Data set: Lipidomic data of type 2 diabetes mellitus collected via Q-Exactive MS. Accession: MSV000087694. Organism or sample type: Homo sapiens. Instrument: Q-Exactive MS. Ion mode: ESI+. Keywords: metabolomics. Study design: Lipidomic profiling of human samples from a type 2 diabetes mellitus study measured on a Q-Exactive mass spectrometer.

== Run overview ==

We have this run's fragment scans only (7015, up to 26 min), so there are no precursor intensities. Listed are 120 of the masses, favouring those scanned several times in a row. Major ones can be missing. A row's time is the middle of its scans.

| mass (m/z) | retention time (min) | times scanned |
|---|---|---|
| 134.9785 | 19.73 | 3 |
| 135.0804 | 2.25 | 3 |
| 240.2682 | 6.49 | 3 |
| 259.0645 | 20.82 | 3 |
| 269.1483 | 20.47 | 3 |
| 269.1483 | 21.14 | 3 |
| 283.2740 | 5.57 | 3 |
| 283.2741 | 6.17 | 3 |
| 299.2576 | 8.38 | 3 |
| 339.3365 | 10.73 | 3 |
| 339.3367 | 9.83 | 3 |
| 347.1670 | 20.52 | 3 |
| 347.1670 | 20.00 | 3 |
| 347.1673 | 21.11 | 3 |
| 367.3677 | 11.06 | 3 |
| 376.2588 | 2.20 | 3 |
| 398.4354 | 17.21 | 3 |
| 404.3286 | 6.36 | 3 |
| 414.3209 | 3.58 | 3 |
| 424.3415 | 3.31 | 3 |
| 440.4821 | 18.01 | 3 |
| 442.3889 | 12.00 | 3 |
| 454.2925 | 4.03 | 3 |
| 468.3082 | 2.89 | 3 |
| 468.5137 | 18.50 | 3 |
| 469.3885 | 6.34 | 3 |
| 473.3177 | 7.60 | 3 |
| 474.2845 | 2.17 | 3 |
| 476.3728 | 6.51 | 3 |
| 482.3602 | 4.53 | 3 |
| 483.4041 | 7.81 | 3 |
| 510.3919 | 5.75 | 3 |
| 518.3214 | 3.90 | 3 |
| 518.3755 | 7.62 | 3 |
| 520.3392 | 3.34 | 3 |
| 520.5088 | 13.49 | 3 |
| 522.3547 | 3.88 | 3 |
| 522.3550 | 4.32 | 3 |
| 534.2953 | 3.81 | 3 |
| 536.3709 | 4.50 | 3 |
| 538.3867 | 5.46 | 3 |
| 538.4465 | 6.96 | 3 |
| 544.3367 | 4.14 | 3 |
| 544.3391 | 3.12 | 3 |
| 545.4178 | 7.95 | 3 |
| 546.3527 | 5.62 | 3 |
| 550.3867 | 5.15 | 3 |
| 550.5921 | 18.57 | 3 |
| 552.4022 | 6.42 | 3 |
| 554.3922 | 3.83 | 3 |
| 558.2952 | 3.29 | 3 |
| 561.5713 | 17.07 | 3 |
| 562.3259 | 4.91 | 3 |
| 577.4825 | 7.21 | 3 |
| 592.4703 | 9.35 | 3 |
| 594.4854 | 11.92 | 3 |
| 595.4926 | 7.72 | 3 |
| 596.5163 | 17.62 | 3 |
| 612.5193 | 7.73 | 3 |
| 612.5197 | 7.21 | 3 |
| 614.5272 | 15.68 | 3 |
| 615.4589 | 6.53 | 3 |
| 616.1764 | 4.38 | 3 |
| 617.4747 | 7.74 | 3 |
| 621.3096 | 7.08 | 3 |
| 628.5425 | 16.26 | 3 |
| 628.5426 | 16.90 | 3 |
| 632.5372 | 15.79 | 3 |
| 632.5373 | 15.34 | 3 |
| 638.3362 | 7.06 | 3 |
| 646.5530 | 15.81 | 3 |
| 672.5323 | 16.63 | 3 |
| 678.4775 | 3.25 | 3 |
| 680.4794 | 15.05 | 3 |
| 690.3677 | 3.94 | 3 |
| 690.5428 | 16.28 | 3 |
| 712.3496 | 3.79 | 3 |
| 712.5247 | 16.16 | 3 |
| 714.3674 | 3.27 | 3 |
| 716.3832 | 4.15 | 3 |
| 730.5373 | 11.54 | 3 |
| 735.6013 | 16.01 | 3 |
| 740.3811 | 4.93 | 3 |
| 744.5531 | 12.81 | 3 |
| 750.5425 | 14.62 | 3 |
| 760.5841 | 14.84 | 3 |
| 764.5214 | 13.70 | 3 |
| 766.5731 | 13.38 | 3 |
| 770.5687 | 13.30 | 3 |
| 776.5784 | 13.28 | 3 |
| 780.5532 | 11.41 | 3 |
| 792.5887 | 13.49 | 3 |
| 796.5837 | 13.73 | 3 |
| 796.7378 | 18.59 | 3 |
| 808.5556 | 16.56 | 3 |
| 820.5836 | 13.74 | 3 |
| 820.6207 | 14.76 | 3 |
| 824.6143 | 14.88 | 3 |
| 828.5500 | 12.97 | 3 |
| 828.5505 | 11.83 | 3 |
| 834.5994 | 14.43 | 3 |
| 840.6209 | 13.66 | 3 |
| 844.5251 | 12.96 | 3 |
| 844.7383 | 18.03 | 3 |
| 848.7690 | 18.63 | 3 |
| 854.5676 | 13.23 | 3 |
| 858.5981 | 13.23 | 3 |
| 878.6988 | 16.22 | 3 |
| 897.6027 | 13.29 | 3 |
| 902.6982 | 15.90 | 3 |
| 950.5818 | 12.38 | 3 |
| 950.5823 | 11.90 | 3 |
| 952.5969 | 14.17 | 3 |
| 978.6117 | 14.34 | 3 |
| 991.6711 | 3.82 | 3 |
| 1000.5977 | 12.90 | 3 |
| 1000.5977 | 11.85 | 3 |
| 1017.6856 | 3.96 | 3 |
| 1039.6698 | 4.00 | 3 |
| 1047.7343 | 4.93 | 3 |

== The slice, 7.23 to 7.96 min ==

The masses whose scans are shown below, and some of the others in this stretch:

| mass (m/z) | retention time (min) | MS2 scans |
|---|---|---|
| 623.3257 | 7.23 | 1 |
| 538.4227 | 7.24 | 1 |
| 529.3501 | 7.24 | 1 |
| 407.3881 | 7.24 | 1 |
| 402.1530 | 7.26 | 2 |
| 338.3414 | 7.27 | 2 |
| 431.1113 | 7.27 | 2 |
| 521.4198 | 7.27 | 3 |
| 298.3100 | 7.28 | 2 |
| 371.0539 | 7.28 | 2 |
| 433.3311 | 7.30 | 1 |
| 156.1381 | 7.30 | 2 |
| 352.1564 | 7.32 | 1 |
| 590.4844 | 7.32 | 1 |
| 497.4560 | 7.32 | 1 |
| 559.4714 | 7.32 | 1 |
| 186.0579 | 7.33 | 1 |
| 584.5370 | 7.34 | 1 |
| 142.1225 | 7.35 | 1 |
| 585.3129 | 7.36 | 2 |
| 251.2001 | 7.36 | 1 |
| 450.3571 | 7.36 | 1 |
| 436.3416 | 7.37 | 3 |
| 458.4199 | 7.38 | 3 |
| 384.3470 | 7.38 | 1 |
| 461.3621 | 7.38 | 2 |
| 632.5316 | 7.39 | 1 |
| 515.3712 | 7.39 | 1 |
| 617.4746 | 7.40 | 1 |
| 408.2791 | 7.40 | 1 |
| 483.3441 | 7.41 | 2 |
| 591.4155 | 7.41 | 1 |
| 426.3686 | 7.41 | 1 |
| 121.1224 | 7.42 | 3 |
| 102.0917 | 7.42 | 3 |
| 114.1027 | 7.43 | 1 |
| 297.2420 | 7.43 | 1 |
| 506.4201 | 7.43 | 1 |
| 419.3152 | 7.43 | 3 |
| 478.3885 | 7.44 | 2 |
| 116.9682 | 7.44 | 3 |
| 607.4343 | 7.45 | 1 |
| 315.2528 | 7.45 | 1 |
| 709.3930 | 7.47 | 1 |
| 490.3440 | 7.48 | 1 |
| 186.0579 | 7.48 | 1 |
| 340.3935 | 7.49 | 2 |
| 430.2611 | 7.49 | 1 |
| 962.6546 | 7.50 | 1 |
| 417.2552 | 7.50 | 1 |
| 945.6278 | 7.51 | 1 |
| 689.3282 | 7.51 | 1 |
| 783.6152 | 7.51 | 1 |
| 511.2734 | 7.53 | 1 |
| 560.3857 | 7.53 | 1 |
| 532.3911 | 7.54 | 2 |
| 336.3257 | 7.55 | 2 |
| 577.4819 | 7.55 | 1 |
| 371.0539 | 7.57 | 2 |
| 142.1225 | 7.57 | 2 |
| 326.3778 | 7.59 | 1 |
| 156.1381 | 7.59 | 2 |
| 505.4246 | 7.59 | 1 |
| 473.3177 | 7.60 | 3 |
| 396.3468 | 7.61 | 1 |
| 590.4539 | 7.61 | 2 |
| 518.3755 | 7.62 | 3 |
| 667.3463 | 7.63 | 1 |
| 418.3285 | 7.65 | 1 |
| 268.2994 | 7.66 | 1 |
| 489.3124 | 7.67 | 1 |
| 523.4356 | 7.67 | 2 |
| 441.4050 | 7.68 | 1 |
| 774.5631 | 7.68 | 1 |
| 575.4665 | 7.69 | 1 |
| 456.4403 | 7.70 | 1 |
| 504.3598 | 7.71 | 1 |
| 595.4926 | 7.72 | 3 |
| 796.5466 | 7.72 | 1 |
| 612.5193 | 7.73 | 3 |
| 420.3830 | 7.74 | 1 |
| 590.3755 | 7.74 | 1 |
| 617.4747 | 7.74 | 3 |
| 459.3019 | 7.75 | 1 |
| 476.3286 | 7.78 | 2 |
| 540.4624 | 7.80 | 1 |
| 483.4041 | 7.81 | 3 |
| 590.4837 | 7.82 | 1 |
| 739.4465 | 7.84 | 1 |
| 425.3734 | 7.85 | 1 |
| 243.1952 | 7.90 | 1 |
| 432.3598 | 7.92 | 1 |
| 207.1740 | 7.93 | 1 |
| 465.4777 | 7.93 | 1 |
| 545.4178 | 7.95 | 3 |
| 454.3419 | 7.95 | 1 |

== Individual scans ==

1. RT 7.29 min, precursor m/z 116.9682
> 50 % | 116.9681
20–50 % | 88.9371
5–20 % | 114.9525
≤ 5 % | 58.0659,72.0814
Likely inorganic or metal-containing ion. Estimated probability 0.80.

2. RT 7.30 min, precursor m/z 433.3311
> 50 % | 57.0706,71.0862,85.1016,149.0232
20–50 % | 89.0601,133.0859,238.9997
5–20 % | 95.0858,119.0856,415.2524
C27H45O4+; most likely C27H44O4 as [M+H]+. No structure assigned. Estimated probability 0.87. Likely class: Benzene and substituted derivatives.
Possible structures for C27H44O4 [M+H]+ (probability):
  CC(C)CCCCCCCOC(=O)c1ccccc1C(=O)OCCCCCCC(C)C, p=0.14
  2-O-decyl 1-O-nonyl benzene-1,2-dicarboxylate, CCCCCCCCCCOC(=O)c1ccccc1C(=O)OCCCCCCCCC, p=0.09
  not listed, p=0.77
Annotated peaks:
  149.0232 C8H5O3+
  119.0856 C9H11+
  95.0858 C7H11+
  85.1016 C6H13+
  71.0862 C5H11+
  57.0706 C4H9+

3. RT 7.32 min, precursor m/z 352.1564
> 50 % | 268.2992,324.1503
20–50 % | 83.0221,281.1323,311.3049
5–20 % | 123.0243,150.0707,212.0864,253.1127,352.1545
Unassigned.

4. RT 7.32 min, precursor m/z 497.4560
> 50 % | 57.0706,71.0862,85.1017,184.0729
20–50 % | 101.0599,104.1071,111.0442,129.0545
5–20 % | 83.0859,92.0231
Small ions: 129.0545 C6H9O3+, 111.0442 C6H7O2+, 104.1071 C5H14NO+, 101.0599 C5H9O2+, 85.1017 C6H13+, 83.0859 C6H11+, 71.0862 C5H11+. Commonly read as 104.1071 (choline), though other structures fit.

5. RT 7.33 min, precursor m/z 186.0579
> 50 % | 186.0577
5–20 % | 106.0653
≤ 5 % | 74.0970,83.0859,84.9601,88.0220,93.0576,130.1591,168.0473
Tentative composition C8H12NO2S+. Estimated probability 0.62.
Annotated peaks:
  186.0577 precursor
  168.0473 C8H10NOS+ (H2O lost)
  106.0653 C7H8N+ (CH4O2S lost)
  93.0576 C6H7N+•
  88.0220 C3H6NS+ (C5H6O2 lost)
  83.0859 C6H11+ (C2HNO2S lost)

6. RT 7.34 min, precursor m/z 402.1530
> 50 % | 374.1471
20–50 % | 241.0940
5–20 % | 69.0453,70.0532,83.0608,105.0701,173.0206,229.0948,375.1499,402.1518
Small ions: 105.0701 C8H9+, 83.0608 C4H7N2+, 69.0453 C3H5N2+.

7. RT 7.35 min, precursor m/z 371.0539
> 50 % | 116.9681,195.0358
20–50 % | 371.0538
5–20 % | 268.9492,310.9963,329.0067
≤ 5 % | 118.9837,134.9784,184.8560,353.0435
Likely metal adduct ion. Estimated probability 0.78.

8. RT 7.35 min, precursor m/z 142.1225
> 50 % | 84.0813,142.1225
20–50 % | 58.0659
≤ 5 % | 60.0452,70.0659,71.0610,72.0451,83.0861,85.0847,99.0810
C8H16NO+; most likely C8H15NO as [M+H]+. No structure assigned. Estimated probability 0.72.
Annotated peaks:
  142.1225 precursor
  84.0813 C5H10N+ (C3H6O lost)
  58.0659 C3H8N+ (C5H8O lost)

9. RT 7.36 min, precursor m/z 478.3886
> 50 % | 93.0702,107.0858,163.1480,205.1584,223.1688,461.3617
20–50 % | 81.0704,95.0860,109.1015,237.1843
Tentative composition C29H52NO4+. Estimated probability 0.52.
Annotated peaks:
  205.1584 C14H21O+
  163.1480 C12H19+
  109.1015 C8H13+
  107.0858 C8H11+
  95.0860 C7H11+
  93.0702 C7H9+
  81.0704 C6H9+

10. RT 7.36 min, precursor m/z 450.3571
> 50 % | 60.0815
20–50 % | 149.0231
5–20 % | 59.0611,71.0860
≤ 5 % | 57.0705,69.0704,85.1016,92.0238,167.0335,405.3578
Tentative composition C27H48NO4+. Another ion of the same compound would help confirm this. Estimated probability 0.77.
Annotated peaks:
  149.0231 C8H5O3+
  71.0860 C5H11+
  57.0705 C4H9+

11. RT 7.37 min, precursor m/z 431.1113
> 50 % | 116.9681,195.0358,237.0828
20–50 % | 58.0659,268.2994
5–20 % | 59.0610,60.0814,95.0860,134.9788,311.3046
Small ions: 95.0860 C7H11+, 60.0814 C3H10N+, 59.0610 C2H7N2+.

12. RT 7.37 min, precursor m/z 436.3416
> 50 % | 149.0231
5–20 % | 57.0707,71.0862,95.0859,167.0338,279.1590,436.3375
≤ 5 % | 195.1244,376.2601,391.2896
C26H46NO4+; most likely C26H42O4 as [M+NH4]+. No structure assigned. Estimated probability 0.91. Likely class: Benzene and substituted derivatives.
Possible structures for C26H42O4 [M+NH4]+ (probability):
  Dinonyl phthalate, CCCCCCCCCOC(=O)c1ccccc1C(=O)OCCCCCCCCC, p=0.11
  Octyl decyl phthalate, CCCCCCCCCCOC(=O)c1ccccc1C(=O)OCCCCCCCC, p=0.05
  1-O-heptyl 2-O-undecyl benzene-1,2-dicarboxylate, CCCCCCCCCCCOC(=O)c1ccccc1C(=O)OCCCCCCC, p=0.04
  bis(2-ethylheptyl) benzene-1,2-dicarboxylate, CCCCCC(CC)COC(=O)c1ccccc1C(=O)OCC(CC)CCCCC, p=0.03
  not listed, p=0.77
Annotated peaks:
  279.1590 C16H23O4+ (C10H23N lost)
  167.0338 C8H7O4+
  149.0231 C8H5O3+
  95.0859 C7H11+
  71.0862 C5H11+
  57.0707 C4H9+

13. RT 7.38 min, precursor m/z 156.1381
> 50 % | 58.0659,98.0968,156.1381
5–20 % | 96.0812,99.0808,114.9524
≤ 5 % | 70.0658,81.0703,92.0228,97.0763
[M+H]+ of C9H17NO; best candidate, uncertain: Triacetonamine, CC1(C)CC(=O)CC(C)(C)N1. Estimated probability 0.66.
Possible structures for C9H17NO [M+H]+ (probability):
  Triacetonamine, CC1(C)CC(=O)CC(C)(C)N1, p=0.66
  not listed, p=0.34
Annotated peaks:
  156.1381 precursor
  99.0808 C6H11O+ (C3H7N lost)
  98.0968 C6H12N+ (C3H6O lost)
  96.0812 C6H10N+ (C3H8O lost)
  81.0703 C6H9+ (C3H9NO lost)
  70.0658 C4H8N+ (C5H10O lost)
  58.0659 C3H8N+ (C6H10O lost)

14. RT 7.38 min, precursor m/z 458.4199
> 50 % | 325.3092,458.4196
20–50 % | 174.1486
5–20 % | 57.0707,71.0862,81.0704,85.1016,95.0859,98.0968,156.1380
Ion formula C27H56NO4+; adduct and structure open. Estimated probability 0.98. Likely class: Fatty Acyls.
Annotated peaks:
  458.4196 precursor
  174.1486 C9H20NO2+
  156.1380 C9H18NO+
  98.0968 C6H12N+
  95.0859 C7H11+
  85.1016 C6H13+
  81.0704 C6H9+
  71.0862 C5H11+
  57.0707 C4H9+

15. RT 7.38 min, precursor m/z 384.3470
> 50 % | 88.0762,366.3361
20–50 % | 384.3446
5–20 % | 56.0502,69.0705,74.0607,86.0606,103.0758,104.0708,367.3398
C23H46NO3+; most likely C23H45NO3 as [M+H]+. No structure assigned.

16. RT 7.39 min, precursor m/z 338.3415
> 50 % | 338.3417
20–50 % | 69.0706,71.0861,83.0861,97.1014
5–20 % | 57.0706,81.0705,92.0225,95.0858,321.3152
A weak lead: FA 22:1 amide, C22H43NO, [M+H]+. Estimated probability 0.56.
Annotated peaks:
  338.3417 precursor
  321.3152 C22H41O+ (NH3 lost)
  97.1014 C7H13+
  95.0858 C7H11+
  83.0861 C6H11+
  81.0705 C6H9+
  71.0861 C5H11+
  69.0706 C5H9+
  57.0706 C4H9+

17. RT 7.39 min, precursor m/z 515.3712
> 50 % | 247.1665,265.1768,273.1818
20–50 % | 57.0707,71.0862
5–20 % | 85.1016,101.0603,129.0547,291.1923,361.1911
C30H52NaO5+; most likely C30H52O5 as [M+Na]+. No structure assigned.

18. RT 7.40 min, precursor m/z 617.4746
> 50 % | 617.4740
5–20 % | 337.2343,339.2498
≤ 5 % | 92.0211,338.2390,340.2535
Tentative composition C36H66NaO6+.

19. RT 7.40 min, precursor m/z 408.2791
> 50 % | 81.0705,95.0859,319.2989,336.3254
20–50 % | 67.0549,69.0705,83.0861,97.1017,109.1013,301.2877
Small ions: 109.1013 C8H13+, 97.1017 C7H13+, 95.0859 C7H11+, 83.0861 C6H11+, 81.0705 C6H9+, 69.0705 C5H9+.

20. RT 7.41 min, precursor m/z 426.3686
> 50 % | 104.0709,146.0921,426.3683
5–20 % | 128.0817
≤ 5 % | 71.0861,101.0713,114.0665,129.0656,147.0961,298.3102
Small ions: 128.0817 C5H10N3O+, 104.0709 C4H10NO2+.

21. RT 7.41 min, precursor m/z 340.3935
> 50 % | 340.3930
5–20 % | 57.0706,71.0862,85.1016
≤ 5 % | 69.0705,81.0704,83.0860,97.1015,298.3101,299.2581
Small ions: 97.1015 C7H13+, 85.1016 C6H13+, 83.0860 C6H11+, 81.0704 C6H9+, 71.0862 C5H11+, 69.0705 C5H9+.

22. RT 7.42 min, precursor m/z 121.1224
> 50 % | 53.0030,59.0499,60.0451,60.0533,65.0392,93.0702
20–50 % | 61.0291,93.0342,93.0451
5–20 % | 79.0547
No annotation.

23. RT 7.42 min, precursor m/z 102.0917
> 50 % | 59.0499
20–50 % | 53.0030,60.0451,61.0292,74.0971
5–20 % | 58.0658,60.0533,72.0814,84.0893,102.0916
Tentative composition C5H12NO+. May be an in-source fragment. Estimated probability 0.90.
Annotated peaks:
  102.0916 precursor
  74.0971 C4H12N+ (CO lost)
  72.0814 C4H10N+ (CH2O lost)
  60.0451 C2H6NO+ (C3H6 lost)
  59.0499 C3H7O+ (C2H5N lost)
  58.0658 C3H8N+ (C2H4O lost)

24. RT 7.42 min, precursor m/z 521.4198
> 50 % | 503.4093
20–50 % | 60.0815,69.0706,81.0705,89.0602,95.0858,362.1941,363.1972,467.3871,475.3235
Small ions: 95.0858 C7H11+, 89.0602 C4H9O2+, 81.0705 C6H9+. Commonly read as 89.0602 (polyethylene glycol unit), though other structures fit.

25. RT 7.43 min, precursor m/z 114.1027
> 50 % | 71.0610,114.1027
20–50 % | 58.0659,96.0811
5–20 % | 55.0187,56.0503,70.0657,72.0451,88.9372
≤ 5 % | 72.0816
C5H12N3+; most likely C5H11N3 as [M+H]+. No structure assigned. Estimated probability 0.73.
Annotated peaks:
  114.1027 precursor
  72.0816 C4H10N+ (CH2N2 lost)
  71.0610 C3H7N2+ (C2H5N lost)
  70.0657 C4H8N+ (CH4N2 lost)
  58.0659 C3H8N+ (C2H4N2 lost)
  56.0503 C3H6N+ (C2H6N2 lost)

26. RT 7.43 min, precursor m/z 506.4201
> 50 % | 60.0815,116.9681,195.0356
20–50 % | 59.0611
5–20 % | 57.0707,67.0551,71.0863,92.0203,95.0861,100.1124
Tentative composition C31H56NO4+. The call may need more than this one scan.

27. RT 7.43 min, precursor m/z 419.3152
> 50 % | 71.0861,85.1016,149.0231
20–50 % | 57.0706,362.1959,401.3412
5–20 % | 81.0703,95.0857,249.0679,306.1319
C26H43O4+; most likely C26H42O4 as [M+H]+. No structure assigned. Estimated probability 0.96. Likely class: Benzene and substituted derivatives.
Annotated peaks:
  149.0231 C8H5O3+
  95.0857 C7H11+
  85.1016 C6H13+
  81.0703 C6H9+
  71.0861 C5H11+
  57.0706 C4H9+

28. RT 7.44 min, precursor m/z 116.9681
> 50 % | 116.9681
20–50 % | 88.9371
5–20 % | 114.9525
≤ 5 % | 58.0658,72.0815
Likely inorganic or metal-containing ion. Estimated probability 0.80.

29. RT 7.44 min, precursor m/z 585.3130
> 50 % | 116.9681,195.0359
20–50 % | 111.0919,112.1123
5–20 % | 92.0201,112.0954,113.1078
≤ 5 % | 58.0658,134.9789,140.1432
Small ions: 113.1078 C6H13N2+, 112.1123 C7H14N+, 111.0919 C6H11N2+.

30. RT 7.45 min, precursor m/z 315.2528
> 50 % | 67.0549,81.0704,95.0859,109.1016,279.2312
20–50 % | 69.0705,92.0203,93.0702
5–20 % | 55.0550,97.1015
Ion formula C18H35O4+; adduct and structure open. Estimated probability 1.00.
Annotated peaks:
  109.1016 C8H13+
  97.1015 C7H13+
  95.0859 C7H11+
  93.0702 C7H9+
  81.0704 C6H9+
  69.0705 C5H9+
  67.0549 C5H7+
  55.0550 C4H7+

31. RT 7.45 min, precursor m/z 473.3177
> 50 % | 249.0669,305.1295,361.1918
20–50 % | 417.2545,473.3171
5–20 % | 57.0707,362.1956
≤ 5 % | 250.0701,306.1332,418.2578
C29H46O3P+; most likely C29H45O3P as [M+H]+. No structure assigned.

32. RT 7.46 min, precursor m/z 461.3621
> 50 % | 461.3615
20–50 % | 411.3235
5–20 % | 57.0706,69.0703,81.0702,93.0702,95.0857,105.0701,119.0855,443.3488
Ion formula C29H49O4+; adduct and structure open. Estimated probability 0.98.
Annotated peaks:
  461.3615 precursor
  119.0855 C9H11+
  105.0701 C8H9+
  95.0857 C7H11+
  93.0702 C7H9+
  81.0702 C6H9+
  69.0703 C5H9+
  57.0706 C4H9+

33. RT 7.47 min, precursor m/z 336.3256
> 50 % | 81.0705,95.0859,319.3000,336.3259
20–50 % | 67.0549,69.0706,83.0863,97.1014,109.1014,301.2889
A weak lead: FA 22:2 amide, C22H41NO, [M+H]+. Estimated probability 0.90.
Annotated peaks:
  336.3259 precursor
  319.3000 C22H39O+ (NH3 lost)
  301.2889 C22H37+ (H2O + NH3 lost)
  109.1014 C8H13+
  97.1014 C7H13+
  95.0859 C7H11+
  83.0863 C6H11+
  81.0705 C6H9+
  69.0706 C5H9+
  67.0549 C5H7+

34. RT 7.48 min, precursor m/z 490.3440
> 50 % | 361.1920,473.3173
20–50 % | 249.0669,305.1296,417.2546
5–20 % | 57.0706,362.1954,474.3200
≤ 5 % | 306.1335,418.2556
Tentative composition C29H49NO3P+. This scan alone may not settle the call.

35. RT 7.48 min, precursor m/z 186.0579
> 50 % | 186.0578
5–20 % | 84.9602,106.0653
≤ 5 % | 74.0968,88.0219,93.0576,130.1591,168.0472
Tentative composition C8H12NO2S+. Estimated probability 0.62.
Annotated peaks:
  186.0578 precursor
  106.0653 C7H8N+ (CH4O2S lost)
  93.0576 C6H7N+•
  88.0219 C3H6NS+ (C5H6O2 lost)

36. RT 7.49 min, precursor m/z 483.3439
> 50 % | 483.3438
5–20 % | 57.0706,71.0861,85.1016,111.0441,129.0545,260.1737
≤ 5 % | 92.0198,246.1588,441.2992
Ion formula C29H48NaO4+; adduct and structure open. Another ion of the same compound would help confirm this. Estimated probability 0.96.
Annotated peaks:
  483.3438 precursor
  441.2992 C26H42NaO4+ (C3H6 lost)
  129.0545 C6H9O3+
  111.0441 C6H7O2+
  85.1016 C6H13+
  71.0861 C5H11+
  57.0706 C4H9+

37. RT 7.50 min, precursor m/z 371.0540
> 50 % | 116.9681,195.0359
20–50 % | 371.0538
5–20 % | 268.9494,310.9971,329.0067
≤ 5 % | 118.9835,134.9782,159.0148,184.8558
Likely metal adduct ion. Estimated probability 0.78.

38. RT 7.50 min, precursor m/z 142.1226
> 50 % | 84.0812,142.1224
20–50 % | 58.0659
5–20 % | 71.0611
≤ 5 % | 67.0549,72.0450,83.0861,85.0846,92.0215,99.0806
C8H16NO+; most likely C8H15NO as [M+H]+. No structure assigned. Estimated probability 0.72.
Annotated peaks:
  142.1224 precursor
  84.0812 C5H10N+ (C3H6O lost)
  72.0450 C3H6NO+ (C5H10 lost)
  58.0659 C3H8N+ (C5H8O lost)

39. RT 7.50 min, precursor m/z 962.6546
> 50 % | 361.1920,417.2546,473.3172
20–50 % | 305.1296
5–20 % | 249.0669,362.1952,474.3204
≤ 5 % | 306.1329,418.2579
Tentative composition C58H94NO6P2+. Estimated probability 0.74. Likely class: Benzene and substituted derivatives. Another ion of the same compound would help confirm this.
Annotated peaks:
  473.3172 C22H51O6P2+
  417.2546 C18H43O6P2+
  361.1920 C14H35O6P2+

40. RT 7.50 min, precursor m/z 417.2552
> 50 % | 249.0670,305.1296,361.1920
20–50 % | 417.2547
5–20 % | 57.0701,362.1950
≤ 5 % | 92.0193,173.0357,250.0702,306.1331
C25H38O3P+; most likely C25H37O3P as [M+H]+. No structure assigned.

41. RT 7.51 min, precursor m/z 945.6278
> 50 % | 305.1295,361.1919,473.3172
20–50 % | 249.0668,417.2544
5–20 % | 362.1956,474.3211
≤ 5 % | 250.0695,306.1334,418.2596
Tentative composition C58H91O6P2+. Another ion of the same compound would help confirm this. Estimated probability 0.63.
Annotated peaks:
  473.3172 C22H51O6P2+
  417.2544 C18H43O6P2+
  361.1919 C14H35O6P2+

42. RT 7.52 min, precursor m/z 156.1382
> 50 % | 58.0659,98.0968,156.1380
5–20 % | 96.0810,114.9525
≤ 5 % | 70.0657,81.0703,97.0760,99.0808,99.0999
[M+H]+ of C9H17NO; best candidate, uncertain: Triacetonamine, CC1(C)CC(=O)CC(C)(C)N1. Estimated probability 0.66.
Possible structures for C9H17NO [M+H]+ (probability):
  Triacetonamine, CC1(C)CC(=O)CC(C)(C)N1, p=0.66
  not listed, p=0.34
Annotated peaks:
  156.1380 precursor
  99.0808 C6H11O+ (C3H7N lost)
  98.0968 C6H12N+ (C3H6O lost)
  96.0810 C6H10N+ (C3H8O lost)
  58.0659 C3H8N+ (C6H10O lost)

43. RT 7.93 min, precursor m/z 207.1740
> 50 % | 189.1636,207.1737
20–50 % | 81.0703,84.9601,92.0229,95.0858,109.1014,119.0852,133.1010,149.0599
Ion formula C14H23O+; adduct and structure open. Estimated probability 1.00.
Annotated peaks:
  207.1737 precursor
  189.1636 C14H21+ (H2O lost)
  133.1010 C10H13+ (C4H10O lost)
  119.0852 C9H11+ (C5H12O lost)
  109.1014 C8H13+ (C6H10O lost)
  95.0858 C7H11+ (C7H12O lost)
  81.0703 C6H9+ (C8H14O lost)

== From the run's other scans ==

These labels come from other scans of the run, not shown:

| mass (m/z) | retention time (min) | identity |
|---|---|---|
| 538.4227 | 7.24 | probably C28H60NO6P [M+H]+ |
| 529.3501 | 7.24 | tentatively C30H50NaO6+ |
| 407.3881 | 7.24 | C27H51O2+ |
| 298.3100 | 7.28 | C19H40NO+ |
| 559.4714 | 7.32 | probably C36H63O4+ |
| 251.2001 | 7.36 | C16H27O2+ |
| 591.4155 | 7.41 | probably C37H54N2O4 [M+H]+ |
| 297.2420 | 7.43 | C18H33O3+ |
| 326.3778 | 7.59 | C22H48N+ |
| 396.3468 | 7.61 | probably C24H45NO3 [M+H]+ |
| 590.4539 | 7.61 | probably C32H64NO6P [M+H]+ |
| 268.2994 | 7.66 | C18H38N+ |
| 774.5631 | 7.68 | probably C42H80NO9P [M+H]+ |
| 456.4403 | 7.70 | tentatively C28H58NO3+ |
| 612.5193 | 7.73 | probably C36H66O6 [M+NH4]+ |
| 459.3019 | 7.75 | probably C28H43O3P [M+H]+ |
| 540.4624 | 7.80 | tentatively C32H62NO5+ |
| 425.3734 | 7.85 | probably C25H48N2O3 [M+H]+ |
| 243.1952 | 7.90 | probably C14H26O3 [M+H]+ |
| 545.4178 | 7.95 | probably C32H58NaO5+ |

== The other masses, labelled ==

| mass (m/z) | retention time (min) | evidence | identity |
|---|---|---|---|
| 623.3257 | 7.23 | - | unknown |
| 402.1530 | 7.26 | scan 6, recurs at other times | unknown (perhaps background, or a peak's tail) |
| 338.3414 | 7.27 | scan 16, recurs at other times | tentatively FA 22:1 amide, C22H43NO [M+H]+, usually a lab contaminant (perhaps background, or a peak's tail) |
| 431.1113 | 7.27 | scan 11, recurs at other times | unknown (perhaps background, or a peak's tail) |
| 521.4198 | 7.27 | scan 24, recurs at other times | unknown (perhaps background, or a peak's tail) |
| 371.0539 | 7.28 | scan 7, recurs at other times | probably a metal adduct ion (perhaps background, or a peak's tail) |
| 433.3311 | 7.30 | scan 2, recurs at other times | probably C27H44O4 [M+H]+ (perhaps background, or a peak's tail) |
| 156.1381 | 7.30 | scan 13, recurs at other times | tentatively Triacetonamine, C9H17NO [M+H]+, usually a lab contaminant (perhaps background, or a peak's tail) |
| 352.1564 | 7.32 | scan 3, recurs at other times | unknown (perhaps background, or a peak's tail) |
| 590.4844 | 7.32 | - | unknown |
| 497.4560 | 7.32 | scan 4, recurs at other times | unknown (perhaps background, or a peak's tail) |
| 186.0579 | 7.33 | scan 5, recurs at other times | tentatively C8H12NO2S+ (perhaps background, or a peak's tail) |
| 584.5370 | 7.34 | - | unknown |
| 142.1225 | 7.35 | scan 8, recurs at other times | probably C8H15NO [M+H]+ (perhaps background, or a peak's tail) |
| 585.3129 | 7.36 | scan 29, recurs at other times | unknown (perhaps background, or a peak's tail) |
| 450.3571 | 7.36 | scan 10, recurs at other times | tentatively C27H48NO4+ (perhaps background, or a peak's tail) |
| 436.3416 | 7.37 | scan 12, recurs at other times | probably C26H42O4 [M+NH4]+ (perhaps background, or a peak's tail) |
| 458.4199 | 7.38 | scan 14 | C27H56NO4+ |
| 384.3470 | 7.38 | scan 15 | probably C23H45NO3 [M+H]+ |
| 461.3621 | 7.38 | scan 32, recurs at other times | C29H49O4+ (perhaps background, or a peak's tail) |
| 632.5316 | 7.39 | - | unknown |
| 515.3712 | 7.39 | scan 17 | probably C30H52O5 [M+Na]+ |
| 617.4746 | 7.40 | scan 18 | tentatively C36H66NaO6+ |
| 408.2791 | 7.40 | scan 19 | unknown |
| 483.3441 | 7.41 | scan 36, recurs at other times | probably C29H48NaO4+ (perhaps background, or a peak's tail) |
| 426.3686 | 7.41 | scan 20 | unknown |
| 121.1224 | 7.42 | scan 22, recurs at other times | unknown (perhaps background, or a peak's tail) |
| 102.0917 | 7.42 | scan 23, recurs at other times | tentatively C5H12NO+ (perhaps background, or a peak's tail) |
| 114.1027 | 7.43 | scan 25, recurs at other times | probably C5H11N3 [M+H]+ (perhaps background, or a peak's tail) |
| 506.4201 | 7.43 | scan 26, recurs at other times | tentatively C31H56NO4+ (perhaps background, or a peak's tail) |
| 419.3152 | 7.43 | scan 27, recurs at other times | probably C26H42O4 [M+H]+ (perhaps background, or a peak's tail) |
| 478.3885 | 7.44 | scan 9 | tentatively C29H52NO4+ |
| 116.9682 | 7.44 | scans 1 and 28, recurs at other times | probably an inorganic or metal-containing ion (perhaps background, or a peak's tail) |
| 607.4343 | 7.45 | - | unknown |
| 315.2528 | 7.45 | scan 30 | C18H35O4+ |
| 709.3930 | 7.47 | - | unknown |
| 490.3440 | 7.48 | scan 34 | tentatively C29H49NO3P+ |
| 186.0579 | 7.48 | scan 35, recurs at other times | tentatively C8H12NO2S+ (perhaps background, or a peak's tail) |
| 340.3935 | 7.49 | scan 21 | unknown |
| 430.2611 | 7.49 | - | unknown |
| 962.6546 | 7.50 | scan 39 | tentatively C58H94NO6P2+ |
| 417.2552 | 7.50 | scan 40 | probably C25H37O3P [M+H]+ |
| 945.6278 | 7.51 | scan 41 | tentatively C58H91O6P2+ |
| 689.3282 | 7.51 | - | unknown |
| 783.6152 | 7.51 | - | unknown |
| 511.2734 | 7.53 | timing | probably [M+K]+ of the molecule that gives 473.3177 (C29H45O3P) |
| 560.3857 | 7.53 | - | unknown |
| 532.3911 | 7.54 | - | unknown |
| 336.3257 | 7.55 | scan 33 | tentatively FA 22:2 amide, C22H41NO [M+H]+, usually a lab contaminant |
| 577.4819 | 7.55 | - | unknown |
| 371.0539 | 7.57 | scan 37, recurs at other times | probably a metal adduct ion (perhaps background, or a peak's tail) |
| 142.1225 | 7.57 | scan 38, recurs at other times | probably C8H15NO [M+H]+ (perhaps background, or a peak's tail) |
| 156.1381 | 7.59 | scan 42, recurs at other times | tentatively Triacetonamine, C9H17NO [M+H]+, usually a lab contaminant (perhaps background, or a peak's tail) |
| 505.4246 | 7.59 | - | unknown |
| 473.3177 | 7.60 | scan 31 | probably C29H45O3P [M+H]+ |
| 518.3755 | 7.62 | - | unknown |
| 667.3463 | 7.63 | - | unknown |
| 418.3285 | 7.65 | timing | probably [M+Na]+ of the molecule that gives 396.3468 (C24H45NO3) |
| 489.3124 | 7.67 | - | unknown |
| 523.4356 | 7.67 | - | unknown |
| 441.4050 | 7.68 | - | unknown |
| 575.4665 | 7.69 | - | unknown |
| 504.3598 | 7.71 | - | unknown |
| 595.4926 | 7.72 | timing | probably [M+H]+ of the molecule that gives 612.5193 (C36H66O6) |
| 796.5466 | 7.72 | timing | probably [M+Na]+ of the molecule that gives 774.5631 (C42H80NO9P) |
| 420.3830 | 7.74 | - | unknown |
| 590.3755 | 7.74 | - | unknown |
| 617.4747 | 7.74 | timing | probably [M+Na]+ of the molecule that gives 612.5193 (C36H66O6) |
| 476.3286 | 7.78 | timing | probably [M+NH4]+ of the molecule that gives 459.3019 (C28H43O3P) |
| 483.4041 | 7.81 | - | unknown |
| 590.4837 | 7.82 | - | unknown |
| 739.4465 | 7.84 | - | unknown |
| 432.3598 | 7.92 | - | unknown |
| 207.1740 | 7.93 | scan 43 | C14H23O+ |
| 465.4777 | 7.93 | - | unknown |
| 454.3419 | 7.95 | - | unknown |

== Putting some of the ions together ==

- At 7.60 min, 2 masses probably come from one molecule, C29H45O3P: 473.3177 [M+H]+ and 511.2734 [M+K]+.
- At 7.61 min, 2 masses probably come from one molecule, C24H45NO3: 396.3468 [M+H]+ and 418.3285 [M+Na]+.
- At 7.68 min, 2 masses probably come from one molecule, C42H80NO9P: 774.5631 [M+H]+ and 796.5466 [M+Na]+.
- At 7.73 min, 3 masses probably come from one molecule, C36H66O6: 612.5193 [M+NH4]+, 595.4926 [M+H]+ and 617.4747 [M+Na]+.
- At 7.75 min, 2 masses probably come from one molecule, C28H43O3P: 459.3019 [M+H]+ and 476.3286 [M+NH4]+.